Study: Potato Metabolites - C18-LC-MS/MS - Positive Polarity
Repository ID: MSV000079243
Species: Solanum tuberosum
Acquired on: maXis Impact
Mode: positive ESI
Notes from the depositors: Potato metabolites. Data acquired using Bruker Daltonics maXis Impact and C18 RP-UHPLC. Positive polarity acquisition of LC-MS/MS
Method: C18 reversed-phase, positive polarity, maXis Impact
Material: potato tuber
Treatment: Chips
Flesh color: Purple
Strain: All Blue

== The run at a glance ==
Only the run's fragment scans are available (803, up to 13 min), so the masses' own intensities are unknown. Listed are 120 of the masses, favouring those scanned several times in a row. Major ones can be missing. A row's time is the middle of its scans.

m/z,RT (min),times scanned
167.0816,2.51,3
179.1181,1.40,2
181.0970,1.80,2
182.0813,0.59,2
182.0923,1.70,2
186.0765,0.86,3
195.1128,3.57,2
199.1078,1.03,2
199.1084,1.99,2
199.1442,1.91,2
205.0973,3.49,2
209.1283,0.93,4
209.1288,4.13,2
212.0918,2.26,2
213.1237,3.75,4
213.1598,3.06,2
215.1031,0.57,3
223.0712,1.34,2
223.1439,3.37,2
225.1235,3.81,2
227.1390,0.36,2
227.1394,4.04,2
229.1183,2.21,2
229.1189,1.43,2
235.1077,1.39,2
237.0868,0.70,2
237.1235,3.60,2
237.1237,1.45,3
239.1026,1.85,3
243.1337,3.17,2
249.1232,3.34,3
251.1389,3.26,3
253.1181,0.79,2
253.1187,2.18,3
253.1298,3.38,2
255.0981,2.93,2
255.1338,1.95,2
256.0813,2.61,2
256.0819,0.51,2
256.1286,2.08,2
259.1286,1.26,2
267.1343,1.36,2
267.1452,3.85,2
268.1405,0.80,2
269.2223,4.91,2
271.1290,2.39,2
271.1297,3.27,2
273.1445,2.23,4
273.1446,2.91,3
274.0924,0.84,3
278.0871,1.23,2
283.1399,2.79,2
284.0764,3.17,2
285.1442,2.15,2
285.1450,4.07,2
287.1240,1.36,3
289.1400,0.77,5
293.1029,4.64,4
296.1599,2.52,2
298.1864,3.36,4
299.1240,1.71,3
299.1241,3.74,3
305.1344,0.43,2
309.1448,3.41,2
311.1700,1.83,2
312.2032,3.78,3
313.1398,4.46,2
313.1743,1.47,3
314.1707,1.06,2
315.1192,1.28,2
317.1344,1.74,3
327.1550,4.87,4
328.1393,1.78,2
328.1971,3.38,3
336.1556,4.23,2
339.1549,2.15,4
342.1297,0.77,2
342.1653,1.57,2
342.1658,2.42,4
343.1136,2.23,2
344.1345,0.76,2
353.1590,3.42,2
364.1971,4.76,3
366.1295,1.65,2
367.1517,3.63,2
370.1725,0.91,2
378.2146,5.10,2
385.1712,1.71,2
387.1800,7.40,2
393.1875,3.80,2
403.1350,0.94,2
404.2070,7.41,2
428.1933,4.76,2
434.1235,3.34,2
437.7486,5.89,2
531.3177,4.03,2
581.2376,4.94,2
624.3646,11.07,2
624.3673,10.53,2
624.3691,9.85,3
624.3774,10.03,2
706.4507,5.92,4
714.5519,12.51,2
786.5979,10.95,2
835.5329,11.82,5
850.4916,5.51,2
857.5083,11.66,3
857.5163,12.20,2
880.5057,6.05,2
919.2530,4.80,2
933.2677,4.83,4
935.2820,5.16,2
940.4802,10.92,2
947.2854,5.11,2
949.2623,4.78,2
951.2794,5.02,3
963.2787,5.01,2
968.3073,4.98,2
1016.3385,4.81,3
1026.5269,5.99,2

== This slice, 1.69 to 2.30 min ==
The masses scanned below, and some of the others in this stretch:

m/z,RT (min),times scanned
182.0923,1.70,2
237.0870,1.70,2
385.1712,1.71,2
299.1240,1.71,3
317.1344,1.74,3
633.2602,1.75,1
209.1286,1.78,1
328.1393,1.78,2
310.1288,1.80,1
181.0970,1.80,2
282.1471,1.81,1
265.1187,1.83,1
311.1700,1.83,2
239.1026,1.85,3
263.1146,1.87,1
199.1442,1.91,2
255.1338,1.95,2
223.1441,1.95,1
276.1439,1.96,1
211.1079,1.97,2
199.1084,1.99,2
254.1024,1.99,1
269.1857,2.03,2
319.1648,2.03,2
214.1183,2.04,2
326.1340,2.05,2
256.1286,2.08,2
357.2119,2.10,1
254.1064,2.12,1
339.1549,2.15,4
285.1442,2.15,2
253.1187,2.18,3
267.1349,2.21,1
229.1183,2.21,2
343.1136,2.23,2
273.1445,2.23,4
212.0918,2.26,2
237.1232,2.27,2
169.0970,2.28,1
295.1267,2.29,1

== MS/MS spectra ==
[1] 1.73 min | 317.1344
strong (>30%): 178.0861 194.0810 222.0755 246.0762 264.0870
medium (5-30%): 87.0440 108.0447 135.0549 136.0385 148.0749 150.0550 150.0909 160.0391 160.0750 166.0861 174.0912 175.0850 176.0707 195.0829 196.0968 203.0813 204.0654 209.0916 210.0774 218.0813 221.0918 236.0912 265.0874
Ion formula probably C13H21N2O7+.
Peak formulas, by exact mass:
- 264.0870 C13H14NO5+ (2 H2O + NH3 lost)
- 246.0762 C13H12NO4+
- 236.0912 C12H14NO4+
- 222.0755 C11H12NO4+
- 221.0918 C11H13N2O3+
- 218.0813 C12H12NO3+
- 210.0774 C10H12NO4+ (C3H9NO3 lost)
- 209.0916 C10H13N2O3+ (C3H8O4 lost)
- 204.0654 C11H10NO3+
- 203.0813 C11H11N2O2+
- 196.0968 C10H14NO3+ (C3H7NO4 lost)
- 194.0810 C10H12NO3+ (C3H9NO4 lost)
- 178.0861 C10H12NO2+ (C3H9NO5 lost)
- 176.0707 C10H10NO2+
- 174.0912 C11H12NO+
- 166.0861 C9H12NO2+ (C4H9NO5 lost)
- 160.0750 C10H10NO+
- 160.0391 C9H6NO2+
- 150.0909 C9H12NO+ (C4H9NO6 lost)
- 150.0550 C8H8NO2+ (C5H13NO5 lost)
- 148.0749 C9H10NO+ (C4H11NO6 lost)
- 136.0385 C7H6NO2+ (C6H15NO5 lost)
- 135.0549 C7H7N2O+ (C6H14O6 lost)
- 108.0447 C6H6NO+
- 87.0440 C4H7O2+

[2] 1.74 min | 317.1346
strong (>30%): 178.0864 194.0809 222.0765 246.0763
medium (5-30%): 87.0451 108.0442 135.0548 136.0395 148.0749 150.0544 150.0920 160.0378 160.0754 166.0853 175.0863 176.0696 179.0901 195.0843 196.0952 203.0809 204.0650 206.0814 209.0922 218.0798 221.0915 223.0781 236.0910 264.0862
Ion formula probably C13H21N2O7+.
Peak formulas, by exact mass:
- 264.0862 C13H14NO5+ (2 H2O + NH3 lost)
- 246.0763 C13H12NO4+
- 236.0910 C12H14NO4+
- 222.0765 C11H12NO4+
- 221.0915 C11H13N2O3+
- 218.0798 C12H12NO3+
- 209.0922 C10H13N2O3+ (C3H8O4 lost)
- 206.0814 C11H12NO3+
- 204.0650 C11H10NO3+
- 203.0809 C11H11N2O2+
- 196.0952 C10H14NO3+ (C3H7NO4 lost)
- 194.0809 C10H12NO3+ (C3H9NO4 lost)
- 178.0864 C10H12NO2+ (C3H9NO5 lost)
- 176.0696 C10H10NO2+
- 175.0863 C10H11N2O+
- 166.0853 C9H12NO2+ (C4H9NO5 lost)
- 160.0754 C10H10NO+
- 150.0920 C9H12NO+ (C4H9NO6 lost)
- 150.0544 C8H8NO2+ (C5H13NO5 lost)
- 148.0749 C9H10NO+ (C4H11NO6 lost)
- 136.0395 C7H6NO2+ (C6H15NO5 lost)
- 135.0548 C7H7N2O+ (C6H14O6 lost)
- 108.0442 C6H6NO+
- 87.0451 C4H7O2+

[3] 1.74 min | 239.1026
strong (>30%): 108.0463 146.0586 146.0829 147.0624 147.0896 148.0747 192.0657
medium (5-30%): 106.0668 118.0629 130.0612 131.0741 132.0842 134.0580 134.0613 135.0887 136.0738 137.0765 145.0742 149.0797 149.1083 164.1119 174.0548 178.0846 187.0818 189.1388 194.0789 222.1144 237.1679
Ion C11H15N2O4+, likely [M+H]+ of C11H14N2O4; structure open.

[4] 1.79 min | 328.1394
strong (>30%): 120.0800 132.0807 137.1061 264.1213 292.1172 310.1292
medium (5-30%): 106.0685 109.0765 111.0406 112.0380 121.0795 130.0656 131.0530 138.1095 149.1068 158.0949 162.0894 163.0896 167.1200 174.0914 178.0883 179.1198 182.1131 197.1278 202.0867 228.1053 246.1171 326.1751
Ion C15H22NO7+, likely [M+H]+ of C15H21NO7; structure open.

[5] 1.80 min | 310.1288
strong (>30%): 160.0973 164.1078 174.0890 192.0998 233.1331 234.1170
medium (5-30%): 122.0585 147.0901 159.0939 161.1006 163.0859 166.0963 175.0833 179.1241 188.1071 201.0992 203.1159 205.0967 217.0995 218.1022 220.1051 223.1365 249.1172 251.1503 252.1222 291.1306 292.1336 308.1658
Composition C15H20NO6+; not identified further. Another ion of the same compound would help confirm this.
Peak formulas, by exact mass:
- 252.1222 C13H18NO4+ (C2H2O2 lost)
- 218.1022 C9H16NO5+ (C6H4O lost)
- 188.1071 C12H14NO+ (C3H6O5 lost)
- 164.1078 C10H14NO+ (C5H6O5 lost)
- 160.0973 C7H14NO3+ (C8H6O3 lost)

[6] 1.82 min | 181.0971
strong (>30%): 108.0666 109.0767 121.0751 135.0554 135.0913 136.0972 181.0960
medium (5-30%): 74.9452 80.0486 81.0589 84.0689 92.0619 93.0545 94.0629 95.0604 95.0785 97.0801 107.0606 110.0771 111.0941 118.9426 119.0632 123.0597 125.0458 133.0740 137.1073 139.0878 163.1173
Composition C9H13N2O2+; not identified further.

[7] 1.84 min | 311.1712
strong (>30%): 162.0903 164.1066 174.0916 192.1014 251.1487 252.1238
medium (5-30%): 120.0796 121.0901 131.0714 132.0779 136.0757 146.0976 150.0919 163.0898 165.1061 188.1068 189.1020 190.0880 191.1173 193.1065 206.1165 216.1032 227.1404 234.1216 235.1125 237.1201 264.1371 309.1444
Mass differences fit C2H4O2 to 251.1487. Ranked ion formulas (unconfirmed): C14H23N4O4+ 0.84. The first would be C14H22N4O4 as [M+H]+. Under C14H23N4O4+: assigned ions: 252.1238 C13H18NO4+, 251.1487 C12H19N4O2+, 227.1404 C11H19N2O3+, 216.1032 C13H14NO2+, 206.1165 C12H16NO2+, 192.1014 C11H14NO2+, 191.1173 C11H15N2O+, 189.1020 C11H13N2O+, 188.1068 C12H14NO+, 174.0916 C11H12NO+, 164.1066 C10H14NO+, 162.0903 C10H12NO+, 150.0919 C9H12NO+, 136.0757 C8H10NO+, 131.0714 C6H11O3+, 120.0796 C8H10N+.

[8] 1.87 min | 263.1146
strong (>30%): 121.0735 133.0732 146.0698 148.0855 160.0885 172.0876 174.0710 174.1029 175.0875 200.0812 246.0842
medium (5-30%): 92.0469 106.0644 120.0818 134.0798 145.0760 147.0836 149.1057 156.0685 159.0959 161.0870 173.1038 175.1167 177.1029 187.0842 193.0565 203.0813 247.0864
Ion formula probably C12H15N4O3+.
Peak formulas, by exact mass:
- 203.0813 C11H11N2O2+ (CH4N2O lost)
- 200.0812 C11H10N3O+ (CH5NO2 lost)
- 177.1029 C10H13N2O+ (C2H2N2O2 lost)
- 175.0875 C10H11N2O+ (C2H4N2O2 lost)
- 174.1029 C10H12N3+ (C2H3NO3 lost)
- 172.0876 C10H10N3+ (C2H5NO3 lost)
- 156.0685 C10H8N2+•
- 145.0760 C9H9N2+ (C3H6N2O3 lost)
- 120.0818 C8H10N+ (C4H5N3O3 lost)
- 106.0644 C7H8N+ (C5H7N3O3 lost)

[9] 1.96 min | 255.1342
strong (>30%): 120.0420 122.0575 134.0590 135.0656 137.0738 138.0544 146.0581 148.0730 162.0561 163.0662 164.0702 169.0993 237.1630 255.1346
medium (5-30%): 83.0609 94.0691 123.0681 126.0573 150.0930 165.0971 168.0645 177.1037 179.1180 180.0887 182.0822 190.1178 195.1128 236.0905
Ion C12H19N2O4+, likely [M+H]+ of C12H18N2O4; structure open.
Peak formulas, by exact mass:
- 255.1346 precursor
- 195.1128 C10H15N2O2+ (C2H4O2 lost)
- 182.0822 C9H12NO3+ (C3H7NO lost)
- 180.0887 C9H12N2O2+•
- 179.1180 C10H15N2O+ (C2H4O3 lost)
- 168.0645 C8H10NO3+ (C4H9NO lost)
- 164.0702 C9H10NO2+ (C3H9NO2 lost)
- 138.0544 C7H8NO2+ (C5H11NO2 lost)
- 135.0656 C5H11O4+ (C7H8N2 lost)
- 134.0590 C8H8NO+ (C4H11NO3 lost)
- 123.0681 C7H9NO+•
- 83.0609 C4H7N2+ (C8H12O4 lost)

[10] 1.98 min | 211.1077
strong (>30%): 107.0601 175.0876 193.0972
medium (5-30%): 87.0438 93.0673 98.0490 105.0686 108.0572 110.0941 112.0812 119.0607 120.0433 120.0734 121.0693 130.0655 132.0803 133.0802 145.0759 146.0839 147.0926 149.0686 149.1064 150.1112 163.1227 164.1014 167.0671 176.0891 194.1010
Ion C10H15N2O3+, likely [M+H]+ of C10H14N2O3; structure open.
Peak formulas, by exact mass:
- 193.0972 C10H13N2O2+ (H2O lost)
- 175.0876 C10H11N2O+ (2 H2O lost)
- 149.1064 C9H13N2+ (CH2O3 lost)
- 147.0926 C9H11N2+ (CH2O2 + H2O lost)
- 145.0759 C9H9N2+
- 132.0803 C9H10N+ (CH5NO3 lost)
- 130.0655 C9H8N+
- 120.0433 C7H6NO+ (C3H9NO2 lost)
- 119.0607 C7H7N2+ (C3H8O3 lost)
- 107.0601 C6H7N2+ (C4H8O3 lost)
- 105.0686 C8H9+ (C2H6N2O3 lost)
- 87.0438 C4H7O2+ (C6H8N2O lost)

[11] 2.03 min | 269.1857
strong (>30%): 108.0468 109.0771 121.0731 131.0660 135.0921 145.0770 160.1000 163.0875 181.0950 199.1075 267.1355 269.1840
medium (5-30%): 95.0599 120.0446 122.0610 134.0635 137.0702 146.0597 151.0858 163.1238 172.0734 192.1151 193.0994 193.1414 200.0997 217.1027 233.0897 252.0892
Low-mass fragments fit 122.0610 C7H8NO+, 109.0771 C6H9N2+, 95.0599 C5H7N2+. Ranked ion formulas (unconfirmed): C14H25N2O3+ 0.22.

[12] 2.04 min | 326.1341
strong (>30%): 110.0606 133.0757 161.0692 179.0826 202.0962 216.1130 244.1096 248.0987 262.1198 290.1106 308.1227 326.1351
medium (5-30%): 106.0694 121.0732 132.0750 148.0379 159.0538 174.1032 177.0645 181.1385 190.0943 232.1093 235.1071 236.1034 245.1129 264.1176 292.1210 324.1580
Ion C14H20N3O6+, likely [M+H]+ of C14H19N3O6; structure open.
Peak formulas, by exact mass:
- 326.1351 precursor
- 308.1227 C14H18N3O5+ (H2O lost)
- 262.1198 C13H16N3O3+ (CH2O2 + H2O lost)
- 244.1096 C13H14N3O2+
- 236.1034 C11H14N3O3+ (C3H6O3 lost)
- 235.1071 C12H15N2O3+ (C2H5NO3 lost)
- 232.1093 C12H14N3O2+ (C2H6O4 lost)
- 216.1130 C12H14N3O+ (C2H6O5 lost)
- 202.0962 C11H12N3O+ (C3H8O5 lost)
- 179.0826 C9H11N2O2+ (C5H9NO4 lost)
- 177.0645 C9H9N2O2+ (C5H11NO4 lost)
- 174.1032 C10H12N3+ (C4H8O6 lost)
- 133.0757 C8H9N2+ (C6H11NO6 lost)
- 110.0606 C6H8NO+

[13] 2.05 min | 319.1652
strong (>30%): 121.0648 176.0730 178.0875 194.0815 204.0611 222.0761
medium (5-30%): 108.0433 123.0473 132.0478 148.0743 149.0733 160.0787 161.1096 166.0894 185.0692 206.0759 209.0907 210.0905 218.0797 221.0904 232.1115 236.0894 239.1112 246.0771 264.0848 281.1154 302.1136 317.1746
Ion C17H23N2O4+, likely [M+H]+ of C17H22N2O4; structure open.

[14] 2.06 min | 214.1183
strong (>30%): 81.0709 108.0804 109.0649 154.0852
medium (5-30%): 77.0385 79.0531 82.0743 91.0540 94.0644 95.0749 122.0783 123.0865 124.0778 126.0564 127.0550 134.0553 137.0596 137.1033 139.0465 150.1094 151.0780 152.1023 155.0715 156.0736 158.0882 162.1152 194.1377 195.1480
Ion C9H16N3O3+, likely [M+H]+ of C9H15N3O3; structure open.
Peak formulas, by exact mass:
- 154.0852 C8H12NO2+ (CH4N2O lost)
- 137.0596 C8H9O2+ (CH7N3O lost)
- 134.0553 C3H8N3O3+ (C6H8 lost)
- 109.0649 C7H9O+ (C2H7N3O2 lost)
- 108.0804 C7H10N+ (C2H6N2O3 lost)
- 94.0644 C6H8N+ (C3H8N2O3 lost)
- 91.0540 C7H7+ (C2H9N3O3 lost)
- 81.0709 C6H9+ (C3H7N3O3 lost)
- 79.0531 C6H7+ (C3H9N3O3 lost)
- 77.0385 C6H5+ (C3H11N3O3 lost)

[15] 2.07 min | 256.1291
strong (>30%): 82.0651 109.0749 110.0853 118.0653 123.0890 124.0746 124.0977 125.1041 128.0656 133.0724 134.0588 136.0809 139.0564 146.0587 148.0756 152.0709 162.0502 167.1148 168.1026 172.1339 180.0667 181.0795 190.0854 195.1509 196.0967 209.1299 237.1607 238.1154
Ion formula probably C11H18N3O4+. A better scan would help confirm this.

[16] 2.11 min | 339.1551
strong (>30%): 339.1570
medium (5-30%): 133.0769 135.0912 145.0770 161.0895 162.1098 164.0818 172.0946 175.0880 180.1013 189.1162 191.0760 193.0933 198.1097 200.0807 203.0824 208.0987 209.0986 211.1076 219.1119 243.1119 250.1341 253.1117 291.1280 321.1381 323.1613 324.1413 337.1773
Composition C16H23N2O6+; not identified further. A better scan would help confirm this.

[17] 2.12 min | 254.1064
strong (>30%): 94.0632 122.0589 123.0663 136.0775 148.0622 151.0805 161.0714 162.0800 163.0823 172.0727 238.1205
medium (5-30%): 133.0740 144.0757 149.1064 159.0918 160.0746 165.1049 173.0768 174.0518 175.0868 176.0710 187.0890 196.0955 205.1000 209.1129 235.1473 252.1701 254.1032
Not annotated.

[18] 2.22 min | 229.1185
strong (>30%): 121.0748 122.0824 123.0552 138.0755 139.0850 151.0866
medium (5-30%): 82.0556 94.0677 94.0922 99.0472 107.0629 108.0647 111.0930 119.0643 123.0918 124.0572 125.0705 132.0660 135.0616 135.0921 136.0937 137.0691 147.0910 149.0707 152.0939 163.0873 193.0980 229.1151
Ion C10H17N2O4+, likely [M+H]+ of C10H16N2O4; structure open.
Peak formulas, by exact mass:
- 193.0980 C10H13N2O2+ (2 H2O lost)
- 163.0873 C9H11N2O+
- 152.0939 C8H12N2O+•
- 151.0866 C8H11N2O+ (C2H6O3 lost)
- 149.0707 C8H9N2O+
- 147.0910 C9H11N2+
- 138.0755 C4H12NO4+ (C6H5N lost)
- 135.0921 C8H11N2+ (C2H6O4 lost)
- 132.0660 C5H10NO3+ (C5H7NO lost)
- 125.0705 C6H9N2O+ (C4H8O3 lost)
- 123.0918 C7H11N2+ (C3H6O4 lost)
- 123.0552 C6H7N2O+ (C4H10O3 lost)
- 121.0748 C7H9N2+ (C3H8O4 lost)
- 108.0647 C3H10NO3+ (C7H7NO lost)
Possible structures for C10H16N2O4 [M+H]+ (probability):
- 0.18 1-(5-ethylpyrazin-2-yl)butane-1,2,3,4-tetrol, CCc1cnc(C(O)C(O)C(O)CO)cn1
- 0.14 1-(6-ethylpyrazin-2-yl)butane-1,2,3,4-tetrol, CCc1cncc(C(O)C(O)C(O)CO)n1
- 0.04 1-(5,6-dimethylpyrazin-2-yl)butane-1,2,3,4-tetrol, Cc1ncc(C(O)C(O)C(O)CO)nc1C
- 0.64 not listed

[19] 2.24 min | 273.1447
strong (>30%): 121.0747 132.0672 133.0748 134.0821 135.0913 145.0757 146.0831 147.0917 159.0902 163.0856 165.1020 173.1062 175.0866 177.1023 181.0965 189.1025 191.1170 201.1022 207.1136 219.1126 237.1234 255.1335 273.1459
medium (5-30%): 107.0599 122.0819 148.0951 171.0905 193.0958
Ion C12H21N2O5+, likely [M+H]+ of C12H20N2O5; structure open.
Peak formulas, by exact mass:
- 273.1459 precursor
- 255.1335 C12H19N2O4+ (H2O lost)
- 237.1234 C12H17N2O3+ (2 H2O lost)
- 219.1126 C12H15N2O2+ (3 H2O lost)
- 207.1136 C11H15N2O2+
- 201.1022 C12H13N2O+
- 193.0958 C10H13N2O2+
- 191.1170 C11H15N2O+
- 189.1025 C11H13N2O+
- 181.0965 C9H13N2O2+ (C3H8O3 lost)
- 177.1023 C10H13N2O+
- 175.0866 C10H11N2O+
- 173.1062 C11H13N2+
- 171.0905 C11H11N2+
- 165.1020 C9H13N2O+ (C3H8O4 lost)
- 163.0856 C9H11N2O+
- 147.0917 C9H11N2+
- 146.0831 C9H10N2+•
- 145.0757 C9H9N2+
- 135.0913 C8H11N2+ (C4H10O5 lost)
- 134.0821 C5H12NO3+ (C7H9NO2 lost)
- 133.0748 C8H9N2+
- 132.0672 C8H8N2+•
- 122.0819 C4H12NO3+ (C8H9NO2 lost)
- 107.0599 C6H7N2+ (C6H14O5 lost)
Possible structures for C12H20N2O5 [M+H]+ (probability):
- 0.18 4-[5-(3,4-dihydroxybutyl)pyrazin-2-yl]butane-1,2,3-triol, OCC(O)CCc1cnc(CC(O)C(O)CO)cn1
- 0.82 not listed

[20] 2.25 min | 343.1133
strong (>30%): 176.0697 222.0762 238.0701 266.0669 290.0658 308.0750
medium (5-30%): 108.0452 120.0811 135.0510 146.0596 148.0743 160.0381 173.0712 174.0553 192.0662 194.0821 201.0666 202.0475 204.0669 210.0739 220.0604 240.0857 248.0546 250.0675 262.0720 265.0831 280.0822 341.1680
Composition C14H19N2O8+; not identified further.
Peak formulas, by exact mass:
- 308.0750 C14H14NO7+ (H2O + NH3 lost)
- 290.0658 C14H12NO6+ (2 H2O + NH3 lost)
- 280.0822 C13H14NO6+ (CH5NO2 lost)
- 266.0669 C12H12NO6+ (C2H7NO2 lost)
- 265.0831 C12H13N2O5+ (C2H6O3 lost)
- 262.0720 C13H12NO5+
- 248.0546 C12H10NO5+
- 240.0857 C11H14NO5+ (C3H5NO3 lost)
- 238.0701 C11H12NO5+ (C3H7NO3 lost)
- 222.0762 C11H12NO4+ (C3H7NO4 lost)
- 220.0604 C11H10NO4+ (C3H9NO4 lost)
- 204.0669 C11H10NO3+ (C3H9NO5 lost)
- 201.0666 C11H9N2O2+
- 194.0821 C10H12NO3+ (C4H7NO5 lost)
- 192.0662 C10H10NO3+ (C4H9NO5 lost)
- 176.0697 C10H10NO2+ (C4H9NO6 lost)
- 174.0553 C10H8NO2+ (C4H11NO6 lost)
- 173.0712 C10H9N2O+ (C4H10O7 lost)
- 160.0381 C9H6NO2+ (C5H13NO6 lost)
- 148.0743 C9H10NO+ (C5H9NO7 lost)
- 146.0596 C9H8NO+ (C5H11NO7 lost)
- 120.0811 C8H10N+
- 108.0452 C6H6NO+

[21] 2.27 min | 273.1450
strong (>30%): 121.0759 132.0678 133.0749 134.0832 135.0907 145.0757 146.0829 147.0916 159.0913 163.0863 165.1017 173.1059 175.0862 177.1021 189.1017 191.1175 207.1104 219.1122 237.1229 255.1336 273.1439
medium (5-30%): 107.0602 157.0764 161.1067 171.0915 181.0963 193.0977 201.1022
Ion C12H21N2O5+, likely [M+H]+ of C12H20N2O5; structure open.
Peak formulas, by exact mass:
- 273.1439 precursor
- 255.1336 C12H19N2O4+ (H2O lost)
- 237.1229 C12H17N2O3+ (2 H2O lost)
- 219.1122 C12H15N2O2+ (3 H2O lost)
- 201.1022 C12H13N2O+
- 193.0977 C10H13N2O2+
- 191.1175 C11H15N2O+
- 189.1017 C11H13N2O+
- 181.0963 C9H13N2O2+ (C3H8O3 lost)
- 177.1021 C10H13N2O+
- 175.0862 C10H11N2O+
- 173.1059 C11H13N2+
- 171.0915 C11H11N2+
- 165.1017 C9H13N2O+ (C3H8O4 lost)
- 163.0863 C9H11N2O+
- 161.1067 C10H13N2+
- 159.0913 C10H11N2+
- 157.0764 C10H9N2+
- 147.0916 C9H11N2+
- 146.0829 C9H10N2+•
- 145.0757 C9H9N2+
- 135.0907 C8H11N2+ (C4H10O5 lost)
- 134.0832 C8H10N2+•
- 133.0749 C8H9N2+
- 132.0678 C8H8N2+•
- 121.0759 C7H9N2+ (C5H12O5 lost)
- 107.0602 C6H7N2+ (C6H14O5 lost)
Possible structures for C12H20N2O5 [M+H]+ (probability):
- 0.18 4-[5-(3,4-dihydroxybutyl)pyrazin-2-yl]butane-1,2,3-triol, OCC(O)CCc1cnc(CC(O)C(O)CO)cn1
- 0.82 not listed

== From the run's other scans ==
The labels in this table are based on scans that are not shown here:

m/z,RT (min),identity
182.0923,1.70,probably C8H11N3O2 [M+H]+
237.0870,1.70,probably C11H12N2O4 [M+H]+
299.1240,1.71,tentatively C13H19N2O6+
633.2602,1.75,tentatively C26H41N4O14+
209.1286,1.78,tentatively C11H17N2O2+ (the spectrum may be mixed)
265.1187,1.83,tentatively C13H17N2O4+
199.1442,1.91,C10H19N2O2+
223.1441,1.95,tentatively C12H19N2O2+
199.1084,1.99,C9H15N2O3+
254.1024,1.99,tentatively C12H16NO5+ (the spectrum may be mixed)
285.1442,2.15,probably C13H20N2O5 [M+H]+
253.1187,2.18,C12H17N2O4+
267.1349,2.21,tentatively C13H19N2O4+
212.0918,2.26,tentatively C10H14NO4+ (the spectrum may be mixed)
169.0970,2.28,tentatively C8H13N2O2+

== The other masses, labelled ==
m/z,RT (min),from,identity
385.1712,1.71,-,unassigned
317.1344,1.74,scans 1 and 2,tentatively C13H21N2O7+
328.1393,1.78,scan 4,probably C15H21NO7 [M+H]+
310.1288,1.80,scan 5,probably C15H20NO6+
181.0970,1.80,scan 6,probably C9H13N2O2+
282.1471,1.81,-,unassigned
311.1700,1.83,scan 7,unassigned
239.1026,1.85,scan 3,probably C11H14N2O4 [M+H]+
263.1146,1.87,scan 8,tentatively C12H15N4O3+
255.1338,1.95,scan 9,probably C12H18N2O4 [M+H]+
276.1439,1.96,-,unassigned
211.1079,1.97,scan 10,probably C10H14N2O3 [M+H]+
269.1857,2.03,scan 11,unassigned
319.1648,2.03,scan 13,probably C17H22N2O4 [M+H]+
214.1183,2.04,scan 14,probably C9H15N3O3 [M+H]+
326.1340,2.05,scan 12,probably C14H19N3O6 [M+H]+
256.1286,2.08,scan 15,tentatively C11H18N3O4+
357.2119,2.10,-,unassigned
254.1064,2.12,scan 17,unassigned
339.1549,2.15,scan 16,probably C16H23N2O6+
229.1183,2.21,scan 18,probably C10H16N2O4 [M+H]+
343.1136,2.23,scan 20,C14H19N2O8+
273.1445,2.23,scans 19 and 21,probably C12H20N2O5 [M+H]+
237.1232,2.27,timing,probably [M+H-2H2O]+ of the molecule that gives 273.1445 (C12H20N2O5)
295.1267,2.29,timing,probably [M+Na]+ of the molecule that gives 273.1445 (C12H20N2O5)

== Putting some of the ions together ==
- At 2.23 min, 3 masses probably come from one molecule, C12H20N2O5: 273.1445 [M+H]+, 295.1267 [M+Na]+ and 237.1232 [M+H-2H2O]+.